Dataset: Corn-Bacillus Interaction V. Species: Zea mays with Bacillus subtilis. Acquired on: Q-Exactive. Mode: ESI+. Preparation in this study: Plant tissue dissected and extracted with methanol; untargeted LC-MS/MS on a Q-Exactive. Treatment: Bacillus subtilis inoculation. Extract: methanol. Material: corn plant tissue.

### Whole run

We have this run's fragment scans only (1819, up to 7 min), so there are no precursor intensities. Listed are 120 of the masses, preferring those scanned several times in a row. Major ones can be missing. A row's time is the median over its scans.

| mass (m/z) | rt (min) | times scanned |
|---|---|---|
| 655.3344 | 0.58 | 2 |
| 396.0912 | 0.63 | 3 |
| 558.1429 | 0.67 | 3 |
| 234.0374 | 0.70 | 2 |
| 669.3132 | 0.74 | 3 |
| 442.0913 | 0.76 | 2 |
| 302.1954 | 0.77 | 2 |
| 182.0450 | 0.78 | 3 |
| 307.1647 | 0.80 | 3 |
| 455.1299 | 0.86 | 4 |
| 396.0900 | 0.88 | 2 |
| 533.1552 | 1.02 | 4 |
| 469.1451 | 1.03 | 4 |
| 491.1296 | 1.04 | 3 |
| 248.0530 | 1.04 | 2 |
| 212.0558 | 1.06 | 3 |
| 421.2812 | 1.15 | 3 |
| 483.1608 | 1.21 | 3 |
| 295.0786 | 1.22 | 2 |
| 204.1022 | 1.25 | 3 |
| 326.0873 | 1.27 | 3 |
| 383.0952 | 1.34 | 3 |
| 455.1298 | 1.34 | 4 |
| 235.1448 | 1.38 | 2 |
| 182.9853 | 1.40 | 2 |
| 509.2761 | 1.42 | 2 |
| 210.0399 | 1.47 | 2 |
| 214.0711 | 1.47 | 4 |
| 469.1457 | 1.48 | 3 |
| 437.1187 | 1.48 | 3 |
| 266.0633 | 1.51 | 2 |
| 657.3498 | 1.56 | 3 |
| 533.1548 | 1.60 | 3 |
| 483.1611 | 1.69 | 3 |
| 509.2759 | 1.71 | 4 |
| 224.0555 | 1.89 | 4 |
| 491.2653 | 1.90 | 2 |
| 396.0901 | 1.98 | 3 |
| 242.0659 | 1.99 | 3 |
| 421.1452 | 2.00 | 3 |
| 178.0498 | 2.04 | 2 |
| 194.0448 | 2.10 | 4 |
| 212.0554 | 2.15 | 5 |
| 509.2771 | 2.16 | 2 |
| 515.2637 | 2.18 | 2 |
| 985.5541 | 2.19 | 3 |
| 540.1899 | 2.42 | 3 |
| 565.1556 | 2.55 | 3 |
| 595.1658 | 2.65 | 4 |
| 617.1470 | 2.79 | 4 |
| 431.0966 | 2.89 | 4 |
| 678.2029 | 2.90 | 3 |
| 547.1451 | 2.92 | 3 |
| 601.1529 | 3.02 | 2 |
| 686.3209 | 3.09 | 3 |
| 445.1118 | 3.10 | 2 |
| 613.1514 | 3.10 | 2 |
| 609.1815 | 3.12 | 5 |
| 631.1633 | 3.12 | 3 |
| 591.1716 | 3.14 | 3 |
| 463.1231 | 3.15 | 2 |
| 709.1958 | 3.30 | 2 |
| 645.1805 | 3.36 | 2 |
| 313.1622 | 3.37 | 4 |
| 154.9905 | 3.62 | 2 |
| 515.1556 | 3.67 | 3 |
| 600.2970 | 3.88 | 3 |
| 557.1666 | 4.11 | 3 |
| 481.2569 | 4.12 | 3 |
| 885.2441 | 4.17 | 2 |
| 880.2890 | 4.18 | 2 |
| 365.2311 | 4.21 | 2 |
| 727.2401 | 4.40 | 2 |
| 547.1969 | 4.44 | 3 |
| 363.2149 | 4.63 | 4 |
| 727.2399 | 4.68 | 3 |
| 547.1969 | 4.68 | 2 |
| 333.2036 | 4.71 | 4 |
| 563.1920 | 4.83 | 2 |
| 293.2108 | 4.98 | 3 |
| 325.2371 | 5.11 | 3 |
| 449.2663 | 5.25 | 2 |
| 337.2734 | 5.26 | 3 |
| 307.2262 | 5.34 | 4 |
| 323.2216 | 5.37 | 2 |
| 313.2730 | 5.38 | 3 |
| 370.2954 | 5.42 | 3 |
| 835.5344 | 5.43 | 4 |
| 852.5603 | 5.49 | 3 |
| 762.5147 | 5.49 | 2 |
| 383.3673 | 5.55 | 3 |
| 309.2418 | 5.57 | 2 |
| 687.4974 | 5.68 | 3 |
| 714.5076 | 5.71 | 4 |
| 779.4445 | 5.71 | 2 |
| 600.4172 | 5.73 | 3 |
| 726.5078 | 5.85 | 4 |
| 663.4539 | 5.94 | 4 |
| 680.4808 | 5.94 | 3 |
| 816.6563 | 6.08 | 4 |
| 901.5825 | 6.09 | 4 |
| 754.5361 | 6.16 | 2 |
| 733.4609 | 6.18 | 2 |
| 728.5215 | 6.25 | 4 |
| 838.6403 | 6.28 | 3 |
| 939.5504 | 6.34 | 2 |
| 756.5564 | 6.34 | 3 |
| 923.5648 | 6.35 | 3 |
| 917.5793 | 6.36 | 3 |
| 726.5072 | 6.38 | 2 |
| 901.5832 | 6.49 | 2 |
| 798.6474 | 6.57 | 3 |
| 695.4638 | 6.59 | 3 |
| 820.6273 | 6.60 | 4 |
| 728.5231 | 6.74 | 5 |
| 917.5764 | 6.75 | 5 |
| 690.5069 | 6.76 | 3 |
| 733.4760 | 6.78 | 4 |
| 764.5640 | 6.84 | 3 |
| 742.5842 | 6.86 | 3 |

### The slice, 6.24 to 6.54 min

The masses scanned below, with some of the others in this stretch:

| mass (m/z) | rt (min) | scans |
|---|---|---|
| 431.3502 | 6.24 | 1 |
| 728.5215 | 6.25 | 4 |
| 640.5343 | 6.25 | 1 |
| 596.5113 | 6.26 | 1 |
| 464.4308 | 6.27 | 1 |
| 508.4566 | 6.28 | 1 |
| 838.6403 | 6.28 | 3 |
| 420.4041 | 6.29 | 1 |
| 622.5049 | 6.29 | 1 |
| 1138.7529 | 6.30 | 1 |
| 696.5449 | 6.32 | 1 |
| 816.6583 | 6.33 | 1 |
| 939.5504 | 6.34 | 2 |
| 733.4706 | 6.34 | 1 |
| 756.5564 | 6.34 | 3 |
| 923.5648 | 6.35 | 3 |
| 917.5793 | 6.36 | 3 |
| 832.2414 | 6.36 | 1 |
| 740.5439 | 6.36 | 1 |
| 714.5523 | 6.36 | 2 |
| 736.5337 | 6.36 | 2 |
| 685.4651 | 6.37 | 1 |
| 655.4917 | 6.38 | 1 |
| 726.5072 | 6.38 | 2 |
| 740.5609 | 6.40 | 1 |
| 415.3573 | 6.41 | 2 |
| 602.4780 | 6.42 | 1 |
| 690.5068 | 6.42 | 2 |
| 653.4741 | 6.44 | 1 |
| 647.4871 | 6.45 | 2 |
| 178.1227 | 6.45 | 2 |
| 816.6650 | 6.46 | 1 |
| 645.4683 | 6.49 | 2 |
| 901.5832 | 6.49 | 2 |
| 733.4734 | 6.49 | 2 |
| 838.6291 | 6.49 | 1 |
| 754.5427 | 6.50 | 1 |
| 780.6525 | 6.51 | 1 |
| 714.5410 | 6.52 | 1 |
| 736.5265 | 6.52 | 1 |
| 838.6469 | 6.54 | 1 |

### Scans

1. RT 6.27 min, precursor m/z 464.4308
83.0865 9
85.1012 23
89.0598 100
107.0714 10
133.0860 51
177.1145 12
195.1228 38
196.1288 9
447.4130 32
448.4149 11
[M+NH4]+ of C26H54O5; a weak lead is 2-[2-[2-(2-octadecoxyethoxy)ethoxy]ethoxy]ethanol, CCCCCCCCCCCCCCCCCCOCCOCCOCCOCCO or something close to it. Confidence 0.66. Class: Organooxygen compounds.
Peak assignments: 195.1228 C8H19O5+; 85.1012 C6H13+; 83.0865 C6H11+

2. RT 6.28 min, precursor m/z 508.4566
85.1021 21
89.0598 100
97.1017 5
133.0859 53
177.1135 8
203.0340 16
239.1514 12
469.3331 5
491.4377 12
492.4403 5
[M+NH4]+ of C28H58O6; a weak lead is 2-[2-[2-[2-(2-octadecoxyethoxy)ethoxy]ethoxy]ethoxy]ethanol, CCCCCCCCCCCCCCCCCCOCCOCCOCCOCCOCCO or something close to it. Confidence 0.57. Class: Organooxygen compounds.
Peak assignments: 97.1017 C7H13+; 85.1021 C6H13+

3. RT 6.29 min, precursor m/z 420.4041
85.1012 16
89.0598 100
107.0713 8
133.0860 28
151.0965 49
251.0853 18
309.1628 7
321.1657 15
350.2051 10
[M+NH4]+ of C24H50O4; a weak lead is 2-[2-(2-octadecoxyethoxy)ethoxy]ethanol, CCCCCCCCCCCCCCCCCCOCCOCCOCCO or something close to it. Confidence 0.63. Class: Organooxygen compounds.
Peak assignments: 151.0965 C6H15O4+; 85.1012 C6H13+

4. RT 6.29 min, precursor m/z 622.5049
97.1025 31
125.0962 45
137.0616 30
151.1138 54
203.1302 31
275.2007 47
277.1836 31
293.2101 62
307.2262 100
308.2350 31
Best ion formula, uncertain: C37H68NO6+. This scan alone may not settle the call. Confidence 0.77.
Peak assignments: 308.2350 C19H32O3+•; 307.2262 C19H31O3+; 293.2101 C18H29O3+; 277.1836 C20H23N+•; 275.2007 C18H27O2+; 203.1302 C13H17NO+•; 125.0962 C8H13O+

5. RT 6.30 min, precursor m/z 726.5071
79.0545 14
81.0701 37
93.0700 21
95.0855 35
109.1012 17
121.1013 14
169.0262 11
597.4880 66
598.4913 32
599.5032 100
Best ion formula, uncertain: C38H74NNaO8P+. Another ion of the same compound would help confirm this. Confidence 0.81.
Peak assignments: 599.5032 C37H68NaO4+ loss of CH6NO4P; 121.1013 C9H13+; 109.1012 C8H13+; 95.0855 C7H11+; 93.0700 C7H9+; 81.0701 C6H9+; 79.0545 C6H7+

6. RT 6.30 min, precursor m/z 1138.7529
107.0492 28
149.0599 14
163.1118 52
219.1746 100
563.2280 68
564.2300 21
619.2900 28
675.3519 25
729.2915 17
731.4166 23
Best ion formula, uncertain: C69H104NO12+. Confidence 0.55.
Peak assignments: 731.4166 C44H59O9+; 729.2915 C41H45O12+; 675.3519 C40H51O9+; 219.1746 C15H23O+; 163.1118 C11H15O+; 149.0599 C9H9O2+; 107.0492 C7H7O+
Ranked candidates for C69H100O12 [M+NH4]+: CC(C)(C)c1cc(CCC(=O)OC(OC(=O)CCc2cc(C(C)(C)C)c(O)c(C(C)(C)C)c2)(OC(=O)CCc2cc(C(C)(C)C)c(O)c(C(C)(C)C)c2)OC(=O)CCc2cc(C(C)(C)C)c(O)c(C(C)(C)C)c2)cc(C(C)(C)C)c1O (0.11); CC(C)(C)c1cc(CCC(=O)OCC(COC(=O)CCc2cc(C(C)(C)C)c(O)c(C(C)(C)C)c2)(COC(=O)CCc2cc(C(C)(C)C)c(O)c(C(C)(C)C)c2)COC(=O)CCc2cc(C(C)(C)C)c(O)c(C(C)(C)C)c2)ccc1O (0.09); something else (0.80)

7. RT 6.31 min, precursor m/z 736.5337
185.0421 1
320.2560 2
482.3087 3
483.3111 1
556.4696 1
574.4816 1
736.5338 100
C40H75NNaO9+; most likely C40H75NO9 as [M+Na]+. No structure assigned. Confidence 0.92. Class: Sphingolipids.
Peak assignments: 736.5338 C40H75NNaO9+ (precursor); 574.4816 C34H65NNaO4+ loss of C6H10O5; 556.4696 C34H63NNaO3+ loss of C6H12O6; 320.2560 C18H35NNaO2+; 185.0421 C6H10NaO5+

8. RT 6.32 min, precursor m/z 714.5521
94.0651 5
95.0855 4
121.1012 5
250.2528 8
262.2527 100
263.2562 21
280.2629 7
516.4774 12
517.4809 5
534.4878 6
Comes out with scan 7, and together they fit one molecule, C40H75NO9, as [M+Na]+ there and [M+H]+ here. Tentatively the lipid HexCer 34:2;O3 (C40H75NO9, [M+H]+). Confidence 0.52.
Peak assignments: 534.4878 C34H64NO3+ loss of C6H12O6; 516.4774 C34H62NO2+ loss of C6H14O7; 280.2629 C18H34NO+; 262.2527 C18H32N+; 250.2528 C17H32N+; 121.1012 C9H13+; 95.0855 C7H11+; 94.0651 C6H8N+

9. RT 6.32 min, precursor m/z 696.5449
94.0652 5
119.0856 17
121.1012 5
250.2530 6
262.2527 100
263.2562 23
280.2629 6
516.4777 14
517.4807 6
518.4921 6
Appears at about the same time as scan 8, and together they fit one molecule, C40H75NO9, as [M+H]+ there and [M+H-H2O]+ here. Going by this scan only: Tentatively the lipid HexCer 34:3;O2 (C40H73NO8, [M+H]+). Confidence 0.55.
Peak assignments: 518.4921 C34H64NO2+ loss of C6H10O6; 516.4777 C34H62NO2+ loss of C6H12O6; 280.2629 C18H34NO+; 262.2527 C18H32N+; 250.2530 C17H32N+; 121.1012 C9H13+; 119.0856 C9H11+; 94.0652 C6H8N+

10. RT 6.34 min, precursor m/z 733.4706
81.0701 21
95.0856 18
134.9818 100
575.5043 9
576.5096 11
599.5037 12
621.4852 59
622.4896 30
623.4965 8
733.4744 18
Low-mass fragments fit 95.0856 C7H11+, 81.0701 C6H9+. No formula scored well. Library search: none.

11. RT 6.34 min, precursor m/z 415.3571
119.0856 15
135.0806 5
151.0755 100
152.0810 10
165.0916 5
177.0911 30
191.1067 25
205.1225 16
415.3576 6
Best ion formula, uncertain: C28H47O2+. Confidence 0.87. Class: Prenol lipids.
Peak assignments: 415.3576 C28H47O2+ (precursor); 205.1225 C13H17O2+; 191.1067 C12H15O2+; 177.0911 C11H13O2+; 165.0916 C10H13O2+; 151.0755 C9H11O2+; 135.0806 C9H11O+; 119.0856 C9H11+
Ranked candidates for C28H46O2 [M+H]+: CC(C)=CCCC(C)CCCC(C)CCCC1(C)CCc2cc(O)c(C)c(C)c2O1 (0.28); CC(C)=CCCC(C)CCCC(C)CCCC1(C)CCc2c(C)c(O)cc(C)c2O1 (0.13); something else (0.59)

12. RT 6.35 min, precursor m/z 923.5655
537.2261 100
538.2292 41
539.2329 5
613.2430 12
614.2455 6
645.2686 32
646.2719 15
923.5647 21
Best ion formula, uncertain: C56H76N4NaO6+. Another ion of the same compound would help confirm this. Confidence 0.73.
Peak assignments: 923.5647 C56H76N4NaO6+ (precursor); 613.2430 C35H34N4NaO5+

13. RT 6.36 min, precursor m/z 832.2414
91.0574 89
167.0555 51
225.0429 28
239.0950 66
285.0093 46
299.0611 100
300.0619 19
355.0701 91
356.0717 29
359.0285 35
Likely siloxane background ion. Confidence 0.95.

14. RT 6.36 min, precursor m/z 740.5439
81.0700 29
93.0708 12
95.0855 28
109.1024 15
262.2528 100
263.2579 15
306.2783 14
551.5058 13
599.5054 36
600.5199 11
Low-mass fragments fit 95.0855 C7H11+, 93.0708 C7H9+, 81.0700 C6H9+. No formula scored well. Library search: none.

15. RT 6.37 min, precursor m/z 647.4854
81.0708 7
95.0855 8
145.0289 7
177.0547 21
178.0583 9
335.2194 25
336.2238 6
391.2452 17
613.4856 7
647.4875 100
C37H68NaO7+; most likely C37H68O7 as [M+Na]+. No structure assigned. Confidence 0.73.
Peak assignments: 647.4875 C37H68NaO7+ (precursor); 391.2452 C21H36NaO5+; 335.2194 C18H32NaO4+; 177.0547 C10H9O3+; 145.0289 C9H5O2+; 95.0855 C7H11+; 81.0708 C6H9+

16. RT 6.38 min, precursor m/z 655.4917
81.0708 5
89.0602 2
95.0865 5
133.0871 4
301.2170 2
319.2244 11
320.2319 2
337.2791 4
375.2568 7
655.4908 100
Best ion formula, uncertain: C39H68NaO6+.

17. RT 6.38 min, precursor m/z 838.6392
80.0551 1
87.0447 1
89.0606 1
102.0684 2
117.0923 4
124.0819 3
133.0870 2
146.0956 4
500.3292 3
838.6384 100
Probably HexCer 40:1;O4, C46H89NO10, as [M+Na]+. Another ion of the same compound would help confirm this. Confidence 0.77.
Peak assignments: 838.6384 C46H89NNaO10+ (precursor); 146.0956 C10H12N+; 87.0447 C4H7O2+

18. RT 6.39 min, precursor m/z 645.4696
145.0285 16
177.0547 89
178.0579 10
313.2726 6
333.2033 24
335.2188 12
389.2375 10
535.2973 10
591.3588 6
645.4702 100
Best ion formula, uncertain: C39H65O7+. This scan alone may not settle the call. Confidence 0.81.
Peak assignments: 645.4702 C39H65O7+ (precursor); 313.2726 C19H37O3+; 177.0547 C10H9O3+; 145.0285 C9H5O2+
Ranked candidates: COc1cc(C=CC(=O)OCCCCCCCCCCCCCCCCCCCCCCCCCC(=O)OCC(O)CO)ccc1O as [M+H-H2O]+ (0.20); COc1cc(C=CC(=O)OCC2COC(=O)CCCCCCCCCCCCCCCCCCCCCCCCCO2)ccc1O as [M+H]+ (in silico) (0.08); something else (0.72)

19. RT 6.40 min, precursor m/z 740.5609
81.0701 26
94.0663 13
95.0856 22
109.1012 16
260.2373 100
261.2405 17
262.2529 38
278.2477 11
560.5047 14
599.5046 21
Low-mass fragments fit 109.1012 C8H13+, 95.0856 C7H11+, 81.0701 C6H9+. No formula scored well. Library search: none.

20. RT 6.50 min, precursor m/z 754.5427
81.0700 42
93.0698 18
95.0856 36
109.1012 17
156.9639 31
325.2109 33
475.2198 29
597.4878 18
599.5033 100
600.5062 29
Best ion formula, uncertain: C42H77NO8P+. This scan alone may not settle the call. Confidence 0.73.
Peak assignments: 599.5033 C39H67O4+ loss of C3H10NO4P; 109.1012 C8H13+; 95.0856 C7H11+; 93.0698 C7H9+; 81.0700 C6H9+
Ranked candidates for C42H76NO8P [M+H]+: CCCCCC=CCC=CCCCCCCCC(=O)OCC(COP(=O)(O)OCCNC)OC(=O)CCCCCCCC=CCC=CCCCCC (0.10); something else (0.90)

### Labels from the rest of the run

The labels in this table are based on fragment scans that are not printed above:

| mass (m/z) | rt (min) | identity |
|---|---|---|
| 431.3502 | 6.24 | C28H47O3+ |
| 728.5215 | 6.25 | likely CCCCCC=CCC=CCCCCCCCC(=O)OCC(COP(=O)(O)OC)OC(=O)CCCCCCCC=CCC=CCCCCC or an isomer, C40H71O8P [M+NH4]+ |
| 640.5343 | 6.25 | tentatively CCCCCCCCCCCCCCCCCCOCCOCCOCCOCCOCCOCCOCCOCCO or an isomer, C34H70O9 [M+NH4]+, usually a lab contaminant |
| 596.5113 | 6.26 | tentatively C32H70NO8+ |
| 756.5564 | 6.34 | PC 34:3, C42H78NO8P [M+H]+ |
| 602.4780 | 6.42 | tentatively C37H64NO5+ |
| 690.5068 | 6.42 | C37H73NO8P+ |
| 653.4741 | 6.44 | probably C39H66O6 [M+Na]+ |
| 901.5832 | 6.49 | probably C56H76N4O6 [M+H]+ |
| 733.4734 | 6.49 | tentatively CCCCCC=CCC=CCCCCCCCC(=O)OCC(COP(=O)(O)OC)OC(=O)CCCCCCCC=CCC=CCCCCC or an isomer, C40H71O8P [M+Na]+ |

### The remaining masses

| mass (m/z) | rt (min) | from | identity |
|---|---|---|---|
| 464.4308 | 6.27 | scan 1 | tentatively 2-[2-[2-(2-octadecoxyethoxy)ethoxy]ethoxy]ethanol or an isomer, C26H54O5 [M+NH4]+, usually a lab contaminant |
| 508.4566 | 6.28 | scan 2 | tentatively 2-[2-[2-[2-(2-octadecoxyethoxy)ethoxy]ethoxy]ethoxy]ethanol or an isomer, C28H58O6 [M+NH4]+, usually a lab contaminant |
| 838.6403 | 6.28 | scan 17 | likely HexCer 40:1;O4, C46H89NO10 [M+Na]+ |
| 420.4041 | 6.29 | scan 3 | tentatively 2-[2-(2-octadecoxyethoxy)ethoxy]ethanol or an isomer, C24H50O4 [M+NH4]+, usually a lab contaminant |
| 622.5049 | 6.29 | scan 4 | tentatively C37H68NO6+ |
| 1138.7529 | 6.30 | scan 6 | tentatively C69H104NO12+ |
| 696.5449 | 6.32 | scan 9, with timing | tentatively HexCer 34:3;O2, C40H73NO8 [M+H]+, though it may just be [M+H-H2O]+ of the molecule that gives 714.5523 (tentatively HexCer 34:2;O3) |
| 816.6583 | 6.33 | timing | probably [M+H]+ of the molecule that gives 838.6403 (likely HexCer 40:1;O4) |
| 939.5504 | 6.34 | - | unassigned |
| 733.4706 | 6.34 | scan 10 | unassigned |
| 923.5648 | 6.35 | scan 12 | tentatively C56H76N4NaO6+ |
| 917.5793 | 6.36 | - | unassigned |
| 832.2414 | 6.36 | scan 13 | probably a siloxane background ion |
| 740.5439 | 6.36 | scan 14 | unassigned |
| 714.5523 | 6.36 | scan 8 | tentatively HexCer 34:2;O3, C40H75NO9 [M+H]+ |
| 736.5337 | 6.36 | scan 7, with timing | probably [M+Na]+ of the molecule that gives 714.5523 (tentatively HexCer 34:2;O3) |
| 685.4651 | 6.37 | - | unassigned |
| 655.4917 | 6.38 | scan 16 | tentatively C39H68NaO6+ |
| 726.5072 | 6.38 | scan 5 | tentatively C38H74NNaO8P+ |
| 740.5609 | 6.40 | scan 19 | unassigned |
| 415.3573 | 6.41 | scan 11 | tentatively C28H47O2+ |
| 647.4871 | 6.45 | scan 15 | probably C37H68O7 [M+Na]+ |
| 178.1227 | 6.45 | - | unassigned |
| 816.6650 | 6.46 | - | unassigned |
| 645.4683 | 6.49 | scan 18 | tentatively C39H65O7+ |
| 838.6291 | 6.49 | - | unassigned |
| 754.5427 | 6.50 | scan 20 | tentatively C42H77NO8P+ |
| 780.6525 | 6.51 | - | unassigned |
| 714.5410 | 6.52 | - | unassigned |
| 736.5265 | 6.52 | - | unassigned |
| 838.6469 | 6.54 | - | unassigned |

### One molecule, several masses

- At 6.28 min, 2 masses probably come from one molecule, likely HexCer 40:1;O4 (C46H89NO10): 838.6403 [M+Na]+ and 816.6583 [M+H]+.
- At 6.36 min, 2 masses probably come from one molecule, tentatively HexCer 34:2;O3 (C40H75NO9): 714.5523 [M+H]+ and 736.5337 [M+Na]+.